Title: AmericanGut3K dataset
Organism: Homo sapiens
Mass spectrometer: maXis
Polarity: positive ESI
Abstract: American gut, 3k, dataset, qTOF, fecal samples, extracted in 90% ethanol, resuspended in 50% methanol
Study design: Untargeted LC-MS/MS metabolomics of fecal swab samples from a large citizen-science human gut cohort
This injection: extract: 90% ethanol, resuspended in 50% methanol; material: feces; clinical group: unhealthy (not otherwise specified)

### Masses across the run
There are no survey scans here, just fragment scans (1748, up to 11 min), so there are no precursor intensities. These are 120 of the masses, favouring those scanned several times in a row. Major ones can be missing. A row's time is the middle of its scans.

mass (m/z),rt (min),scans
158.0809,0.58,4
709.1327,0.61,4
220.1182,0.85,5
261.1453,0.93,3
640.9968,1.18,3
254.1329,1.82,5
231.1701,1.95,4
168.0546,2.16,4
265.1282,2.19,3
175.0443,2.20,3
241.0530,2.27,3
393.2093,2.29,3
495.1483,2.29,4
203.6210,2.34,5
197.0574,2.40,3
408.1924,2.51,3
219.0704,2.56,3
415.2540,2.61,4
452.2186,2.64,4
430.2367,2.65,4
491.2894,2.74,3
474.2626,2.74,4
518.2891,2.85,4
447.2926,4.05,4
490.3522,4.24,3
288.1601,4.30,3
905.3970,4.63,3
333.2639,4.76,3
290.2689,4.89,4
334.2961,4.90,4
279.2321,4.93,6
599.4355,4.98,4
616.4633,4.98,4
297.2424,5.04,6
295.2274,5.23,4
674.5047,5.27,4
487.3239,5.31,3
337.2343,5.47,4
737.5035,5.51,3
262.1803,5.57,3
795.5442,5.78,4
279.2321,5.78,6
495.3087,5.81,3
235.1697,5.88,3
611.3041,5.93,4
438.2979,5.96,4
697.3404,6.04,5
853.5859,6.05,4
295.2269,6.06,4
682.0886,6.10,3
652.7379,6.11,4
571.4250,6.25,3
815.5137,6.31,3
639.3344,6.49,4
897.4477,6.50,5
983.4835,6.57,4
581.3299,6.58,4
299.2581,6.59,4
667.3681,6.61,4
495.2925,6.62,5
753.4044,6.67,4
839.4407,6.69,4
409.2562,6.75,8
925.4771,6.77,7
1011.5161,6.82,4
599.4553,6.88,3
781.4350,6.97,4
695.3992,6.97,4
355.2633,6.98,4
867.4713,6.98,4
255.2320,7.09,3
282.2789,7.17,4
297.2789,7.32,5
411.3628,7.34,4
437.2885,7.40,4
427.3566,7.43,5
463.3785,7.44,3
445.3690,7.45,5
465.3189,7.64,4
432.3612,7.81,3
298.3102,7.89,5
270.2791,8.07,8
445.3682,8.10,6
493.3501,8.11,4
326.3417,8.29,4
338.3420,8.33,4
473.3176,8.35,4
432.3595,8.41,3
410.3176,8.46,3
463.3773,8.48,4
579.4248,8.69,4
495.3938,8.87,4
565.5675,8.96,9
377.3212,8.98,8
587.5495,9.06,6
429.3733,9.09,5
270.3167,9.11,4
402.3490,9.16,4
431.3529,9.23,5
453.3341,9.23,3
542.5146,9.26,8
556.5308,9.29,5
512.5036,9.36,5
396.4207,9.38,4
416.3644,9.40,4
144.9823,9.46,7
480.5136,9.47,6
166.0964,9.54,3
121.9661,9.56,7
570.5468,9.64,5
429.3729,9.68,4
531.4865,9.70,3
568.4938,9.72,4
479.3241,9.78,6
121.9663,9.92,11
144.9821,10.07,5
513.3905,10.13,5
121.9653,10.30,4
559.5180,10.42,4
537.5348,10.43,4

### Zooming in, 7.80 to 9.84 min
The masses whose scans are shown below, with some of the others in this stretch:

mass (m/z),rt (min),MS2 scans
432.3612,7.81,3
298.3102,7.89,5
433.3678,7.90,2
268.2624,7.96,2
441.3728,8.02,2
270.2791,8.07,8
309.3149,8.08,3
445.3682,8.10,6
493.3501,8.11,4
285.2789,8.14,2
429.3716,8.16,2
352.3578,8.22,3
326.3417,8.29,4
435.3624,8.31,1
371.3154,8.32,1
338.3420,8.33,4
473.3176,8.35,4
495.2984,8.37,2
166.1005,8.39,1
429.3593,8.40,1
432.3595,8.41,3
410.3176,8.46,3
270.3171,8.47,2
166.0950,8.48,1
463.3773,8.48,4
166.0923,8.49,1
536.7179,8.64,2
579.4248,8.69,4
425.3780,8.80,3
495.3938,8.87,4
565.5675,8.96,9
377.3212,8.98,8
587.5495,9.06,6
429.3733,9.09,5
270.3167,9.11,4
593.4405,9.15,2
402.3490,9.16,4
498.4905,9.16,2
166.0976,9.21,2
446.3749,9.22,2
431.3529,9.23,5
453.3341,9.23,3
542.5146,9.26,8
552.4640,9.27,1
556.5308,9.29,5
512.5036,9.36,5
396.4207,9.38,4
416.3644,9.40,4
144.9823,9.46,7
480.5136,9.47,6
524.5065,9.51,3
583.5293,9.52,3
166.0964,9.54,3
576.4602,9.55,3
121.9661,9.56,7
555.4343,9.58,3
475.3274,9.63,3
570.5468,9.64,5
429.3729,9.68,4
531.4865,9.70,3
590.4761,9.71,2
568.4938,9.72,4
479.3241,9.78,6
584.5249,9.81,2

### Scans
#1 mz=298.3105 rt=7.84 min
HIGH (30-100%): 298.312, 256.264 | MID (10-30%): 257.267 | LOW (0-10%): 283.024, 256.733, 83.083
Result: Mass differences fit C3H6 to 256.264. Tentative formulas, best first: C19H40NO+, score 0.69. Top candidate: [M+H]+ of C19H39NO.

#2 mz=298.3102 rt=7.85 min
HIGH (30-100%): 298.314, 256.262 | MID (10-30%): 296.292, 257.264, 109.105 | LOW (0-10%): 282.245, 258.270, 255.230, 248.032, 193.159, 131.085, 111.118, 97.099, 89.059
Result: Mass differences fit C3H6 to 256.262. Small ions: 89.059 C4H9O2+. Commonly read as 89.059 (polyethylene glycol unit), though other structures fit.

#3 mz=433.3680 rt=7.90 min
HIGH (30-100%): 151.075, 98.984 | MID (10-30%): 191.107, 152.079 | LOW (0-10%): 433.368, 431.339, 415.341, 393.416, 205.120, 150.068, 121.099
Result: Tentative composition C28H49O3+. Estimated probability 0.60.
Possible structures for C28H48O3 [M+H]+ (probability):
- 12% 13'-Hydroxy-gamma-tocopherol, Cc1c(O)cc2c(c1C)OC(C)(CCCC(C)CCCC(C)CCCC(C)CO)CC2
- 88% none of these

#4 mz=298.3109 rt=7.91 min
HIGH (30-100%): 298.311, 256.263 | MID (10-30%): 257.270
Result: Mass differences fit C3H6 to 256.263. Likely formula C19H39NO ([M+H]+, ion C19H40NO+). This scan alone may not settle the call. Estimated probability 0.84.
Possible structures for C19H39NO [M+H]+ (probability):
- 24% Hexadecanoic acid propylamide, CCCCCCCCCCCCCCCC(=O)NCCC
- 5% Palmitoylisopropylamide, CCCCCCCCCCCCCCCC(=O)NC(C)C
- 71% none of these

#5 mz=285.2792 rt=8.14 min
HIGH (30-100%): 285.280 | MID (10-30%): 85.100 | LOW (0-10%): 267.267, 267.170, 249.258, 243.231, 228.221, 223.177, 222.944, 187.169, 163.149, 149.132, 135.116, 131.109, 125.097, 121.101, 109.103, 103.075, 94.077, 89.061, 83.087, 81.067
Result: Mass differences fit H2O to 267.267, 2 H2O to 249.258, C3H6 to 243.231. Ion formula C18H37O2+; adduct and structure open.

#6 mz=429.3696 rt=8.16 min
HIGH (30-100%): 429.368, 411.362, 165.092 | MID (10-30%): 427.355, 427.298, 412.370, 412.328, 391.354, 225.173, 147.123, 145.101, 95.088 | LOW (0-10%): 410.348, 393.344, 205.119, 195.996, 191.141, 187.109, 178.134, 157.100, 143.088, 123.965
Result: Small ions: 165.092 C10H13O2+, 157.100 C12H13+, 147.123 C5H15N4O+, 145.101 C11H13+.

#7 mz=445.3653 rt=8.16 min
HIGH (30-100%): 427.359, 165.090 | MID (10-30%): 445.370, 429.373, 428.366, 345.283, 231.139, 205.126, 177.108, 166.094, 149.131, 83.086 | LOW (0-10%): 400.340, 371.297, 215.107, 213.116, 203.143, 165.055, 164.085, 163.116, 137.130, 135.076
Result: Likely formula C29H48O3 ([M+H]+, ion C29H49O3+). Estimated probability 0.71. Class: Prenol lipids.

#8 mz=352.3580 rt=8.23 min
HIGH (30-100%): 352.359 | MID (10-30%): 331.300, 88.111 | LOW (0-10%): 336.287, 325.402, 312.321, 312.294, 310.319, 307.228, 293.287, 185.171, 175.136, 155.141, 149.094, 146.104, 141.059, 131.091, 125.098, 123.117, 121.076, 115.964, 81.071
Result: Small ions: 123.117 C9H15+, 81.071 C6H9+.

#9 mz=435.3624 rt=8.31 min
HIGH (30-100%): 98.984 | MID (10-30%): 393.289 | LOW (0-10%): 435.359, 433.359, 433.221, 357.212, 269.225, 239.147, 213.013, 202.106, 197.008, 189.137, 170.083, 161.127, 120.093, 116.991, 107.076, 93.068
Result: [M+H]+ of C24H51O4P; best candidate, uncertain: Tris(2-ethylhexyl)phosphate, CCCCC(CC)COP(=O)(OCC(CC)CCCC)OCC(CC)CCCC. This scan alone may not settle the call. Estimated probability 0.52.
Possible structures for C24H51O4P [M+H]+ (probability):
- 52% Tris(2-ethylhexyl)phosphate, CCCCC(CC)COP(=O)(OCC(CC)CCCC)OCC(CC)CCCC
- 4% didodecyl hydrogen phosphate, CCCCCCCCCCCCOP(=O)(O)OCCCCCCCCCCCC
- 44% none of these

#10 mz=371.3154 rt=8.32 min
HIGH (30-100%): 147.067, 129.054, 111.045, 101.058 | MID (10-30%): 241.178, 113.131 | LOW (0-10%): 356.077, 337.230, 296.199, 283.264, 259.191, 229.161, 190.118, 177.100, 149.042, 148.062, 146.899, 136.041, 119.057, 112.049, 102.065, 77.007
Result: Ion formula C22H43O4+; adduct and structure open. This scan alone may not settle the call. Estimated probability 0.97.

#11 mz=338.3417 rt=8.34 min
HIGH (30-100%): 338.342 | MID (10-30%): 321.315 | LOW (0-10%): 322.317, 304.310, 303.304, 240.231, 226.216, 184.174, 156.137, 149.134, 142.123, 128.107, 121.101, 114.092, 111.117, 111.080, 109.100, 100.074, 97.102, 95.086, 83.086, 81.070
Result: Mass differences fit NH3 to 321.315, H2O + NH3 to 303.304. Tentatively the lipid FA 22:1 amide (C22H43NO, [M+H]+). Estimated probability 0.50.

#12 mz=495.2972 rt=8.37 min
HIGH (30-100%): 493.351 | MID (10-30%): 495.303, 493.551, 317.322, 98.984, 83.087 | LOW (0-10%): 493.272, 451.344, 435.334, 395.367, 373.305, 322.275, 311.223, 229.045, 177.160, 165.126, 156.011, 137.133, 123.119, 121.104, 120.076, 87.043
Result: Tentative composition C29H45NaO3P+. Another ion of the same compound would help confirm this. Much of the strong signal is not assigned to this ion.

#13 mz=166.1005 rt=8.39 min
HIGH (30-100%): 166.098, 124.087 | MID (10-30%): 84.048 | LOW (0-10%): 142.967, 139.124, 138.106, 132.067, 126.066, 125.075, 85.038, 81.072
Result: Mass differences fit CO to 138.106.

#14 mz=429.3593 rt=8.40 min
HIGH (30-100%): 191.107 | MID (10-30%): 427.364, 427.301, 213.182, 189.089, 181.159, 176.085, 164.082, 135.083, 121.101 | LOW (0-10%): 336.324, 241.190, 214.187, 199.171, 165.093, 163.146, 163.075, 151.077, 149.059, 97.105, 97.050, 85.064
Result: Small ions: 121.101 C9H13+, 97.050 C3H5N4+. Tentative formulas, best first: C25H49O5+, score 0.17.

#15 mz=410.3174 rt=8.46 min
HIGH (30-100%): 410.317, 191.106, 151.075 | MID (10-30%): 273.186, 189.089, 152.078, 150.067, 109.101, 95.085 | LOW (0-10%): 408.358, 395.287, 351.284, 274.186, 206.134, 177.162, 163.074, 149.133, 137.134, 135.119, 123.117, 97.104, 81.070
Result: Small ions: 149.133 C11H17+, 123.117 C9H15+, 109.101 C8H13+, 95.085 C7H11+, 81.070 C6H9+.

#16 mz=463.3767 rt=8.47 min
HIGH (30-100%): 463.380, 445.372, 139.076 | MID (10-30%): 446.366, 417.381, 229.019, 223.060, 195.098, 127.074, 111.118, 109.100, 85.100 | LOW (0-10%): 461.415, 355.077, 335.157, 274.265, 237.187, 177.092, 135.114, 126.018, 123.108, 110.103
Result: Tentative composition C29H51O4+. This scan alone may not settle the call.

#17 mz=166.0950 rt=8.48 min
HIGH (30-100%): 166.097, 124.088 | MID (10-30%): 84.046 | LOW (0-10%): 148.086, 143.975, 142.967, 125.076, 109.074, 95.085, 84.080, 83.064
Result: Small ions: 84.080 C5H10N+.

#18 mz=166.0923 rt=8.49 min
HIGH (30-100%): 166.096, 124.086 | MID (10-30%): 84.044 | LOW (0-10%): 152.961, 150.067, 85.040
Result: No confident match or formula.

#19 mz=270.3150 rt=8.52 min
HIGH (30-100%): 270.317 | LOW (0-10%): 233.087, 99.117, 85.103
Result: Ion formula C18H40N+; adduct and structure open. This scan alone may not settle the call.

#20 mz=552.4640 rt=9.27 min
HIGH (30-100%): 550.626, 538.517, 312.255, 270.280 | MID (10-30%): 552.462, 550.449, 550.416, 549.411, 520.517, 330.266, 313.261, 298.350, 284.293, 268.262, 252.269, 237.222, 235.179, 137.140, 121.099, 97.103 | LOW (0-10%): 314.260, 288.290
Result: No annotation.

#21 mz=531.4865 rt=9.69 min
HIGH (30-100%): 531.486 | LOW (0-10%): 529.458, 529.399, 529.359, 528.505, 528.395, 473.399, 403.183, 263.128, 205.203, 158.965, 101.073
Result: Tentative composition C32H64N2NaO2+. Another ion of the same compound would help confirm this.

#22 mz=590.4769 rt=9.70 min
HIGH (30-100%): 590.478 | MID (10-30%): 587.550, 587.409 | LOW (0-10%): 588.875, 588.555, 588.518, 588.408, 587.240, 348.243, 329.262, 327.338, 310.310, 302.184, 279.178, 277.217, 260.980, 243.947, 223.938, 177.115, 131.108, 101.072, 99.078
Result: Tentative composition C36H64NO5+. This scan alone may not settle the call.

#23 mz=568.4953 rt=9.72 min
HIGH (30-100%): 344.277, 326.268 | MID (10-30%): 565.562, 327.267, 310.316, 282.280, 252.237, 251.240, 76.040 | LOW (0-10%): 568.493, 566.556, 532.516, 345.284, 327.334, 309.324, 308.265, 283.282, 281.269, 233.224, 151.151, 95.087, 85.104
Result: Tentatively CC(C)CCCCCCCCCCCC(=O)OC(CCCCCCCCCCCC(C)C)CC(=O)NCC(=O)O or a related isomer (C34H65NO5, [M+H]+). This scan alone may not settle the call. Estimated probability 0.51.
Possible structures for C34H65NO5 [M+H]+ (probability):
- 39% CC(C)CCCCCCCCCCCC(=O)OC(CCCCCCCCCCCC(C)C)CC(=O)NCC(=O)O
- 61% none of these

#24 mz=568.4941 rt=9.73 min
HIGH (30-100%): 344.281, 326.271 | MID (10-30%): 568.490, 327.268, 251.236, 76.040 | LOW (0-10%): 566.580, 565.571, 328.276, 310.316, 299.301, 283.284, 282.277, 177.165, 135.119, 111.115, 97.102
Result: Tentative composition C34H66NO5+. This scan alone may not settle the call.

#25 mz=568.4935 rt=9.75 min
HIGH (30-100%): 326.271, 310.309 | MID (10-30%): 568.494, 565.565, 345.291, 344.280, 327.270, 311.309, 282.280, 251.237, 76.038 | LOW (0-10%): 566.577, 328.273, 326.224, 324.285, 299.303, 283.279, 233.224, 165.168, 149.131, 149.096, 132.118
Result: Likely formula C34H65NO5 ([M+H]+, ion C34H66NO5+).

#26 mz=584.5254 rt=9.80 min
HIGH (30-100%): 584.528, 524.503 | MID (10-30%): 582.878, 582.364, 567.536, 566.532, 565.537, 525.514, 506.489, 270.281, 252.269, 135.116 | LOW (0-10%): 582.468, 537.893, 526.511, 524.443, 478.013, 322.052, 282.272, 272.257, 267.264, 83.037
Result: Mass differences fit C2H4O2 to 524.503. Tentative composition C35H70NO5+. Estimated probability 0.60.

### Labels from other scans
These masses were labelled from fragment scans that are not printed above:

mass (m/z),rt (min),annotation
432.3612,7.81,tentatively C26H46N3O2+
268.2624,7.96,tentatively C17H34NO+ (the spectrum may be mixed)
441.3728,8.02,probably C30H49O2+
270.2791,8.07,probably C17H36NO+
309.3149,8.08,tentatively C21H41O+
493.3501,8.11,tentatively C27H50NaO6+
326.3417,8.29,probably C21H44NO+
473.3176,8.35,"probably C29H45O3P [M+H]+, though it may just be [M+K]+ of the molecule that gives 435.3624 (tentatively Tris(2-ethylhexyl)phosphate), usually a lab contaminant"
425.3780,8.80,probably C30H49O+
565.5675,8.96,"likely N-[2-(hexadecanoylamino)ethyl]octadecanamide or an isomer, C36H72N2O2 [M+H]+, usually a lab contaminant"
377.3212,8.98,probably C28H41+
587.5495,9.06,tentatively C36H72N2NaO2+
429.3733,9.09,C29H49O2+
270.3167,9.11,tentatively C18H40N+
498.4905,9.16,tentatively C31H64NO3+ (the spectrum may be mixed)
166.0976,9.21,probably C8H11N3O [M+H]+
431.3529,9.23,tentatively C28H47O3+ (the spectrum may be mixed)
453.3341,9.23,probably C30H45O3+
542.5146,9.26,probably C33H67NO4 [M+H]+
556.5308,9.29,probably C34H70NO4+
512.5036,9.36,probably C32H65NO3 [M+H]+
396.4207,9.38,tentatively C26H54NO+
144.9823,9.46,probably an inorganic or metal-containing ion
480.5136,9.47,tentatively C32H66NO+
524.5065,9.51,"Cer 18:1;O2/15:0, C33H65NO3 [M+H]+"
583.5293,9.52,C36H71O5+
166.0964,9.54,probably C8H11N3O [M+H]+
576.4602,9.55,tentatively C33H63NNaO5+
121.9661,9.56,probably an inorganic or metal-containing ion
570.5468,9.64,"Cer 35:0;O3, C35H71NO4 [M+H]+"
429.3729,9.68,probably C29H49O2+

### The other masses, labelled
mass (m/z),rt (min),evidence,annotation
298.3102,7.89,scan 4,probably C19H39NO [M+H]+
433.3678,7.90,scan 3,tentatively C28H49O3+
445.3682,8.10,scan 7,probably C29H48O3 [M+H]+
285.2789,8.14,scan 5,probably C18H37O2+
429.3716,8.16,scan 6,unknown
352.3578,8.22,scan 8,unknown
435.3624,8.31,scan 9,"tentatively Tris(2-ethylhexyl)phosphate, C24H51O4P [M+H]+, usually a lab contaminant"
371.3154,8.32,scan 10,probably C22H43O4+
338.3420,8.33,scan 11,"tentatively FA 22:1 amide, C22H43NO [M+H]+, usually a lab contaminant"
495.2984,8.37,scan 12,tentatively C29H45NaO3P+ (the spectrum may be mixed)
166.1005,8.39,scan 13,unknown
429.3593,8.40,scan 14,unknown
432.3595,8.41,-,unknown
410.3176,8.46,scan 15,unknown
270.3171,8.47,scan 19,probably C18H40N+
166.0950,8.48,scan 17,unknown
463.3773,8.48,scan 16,tentatively C29H51O4+
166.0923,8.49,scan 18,unknown
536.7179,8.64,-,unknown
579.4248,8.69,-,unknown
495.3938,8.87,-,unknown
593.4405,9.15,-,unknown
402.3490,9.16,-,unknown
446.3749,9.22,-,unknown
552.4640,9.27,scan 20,unknown
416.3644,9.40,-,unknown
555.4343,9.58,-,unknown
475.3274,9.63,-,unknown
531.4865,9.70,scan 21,tentatively C32H64N2NaO2+
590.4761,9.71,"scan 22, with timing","tentatively C36H64NO5+, though it may just be [M+Na]+ of the molecule that gives 568.4938 (C34H65NO5)"
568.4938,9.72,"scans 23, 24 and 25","tentatively CC(C)CCCCCCCCCCCC(=O)OC(CCCCCCCCCCCC(C)C)CC(=O)NCC(=O)O or an isomer, C34H65NO5 [M+H]+"
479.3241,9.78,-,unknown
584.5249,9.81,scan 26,tentatively C35H70NO5+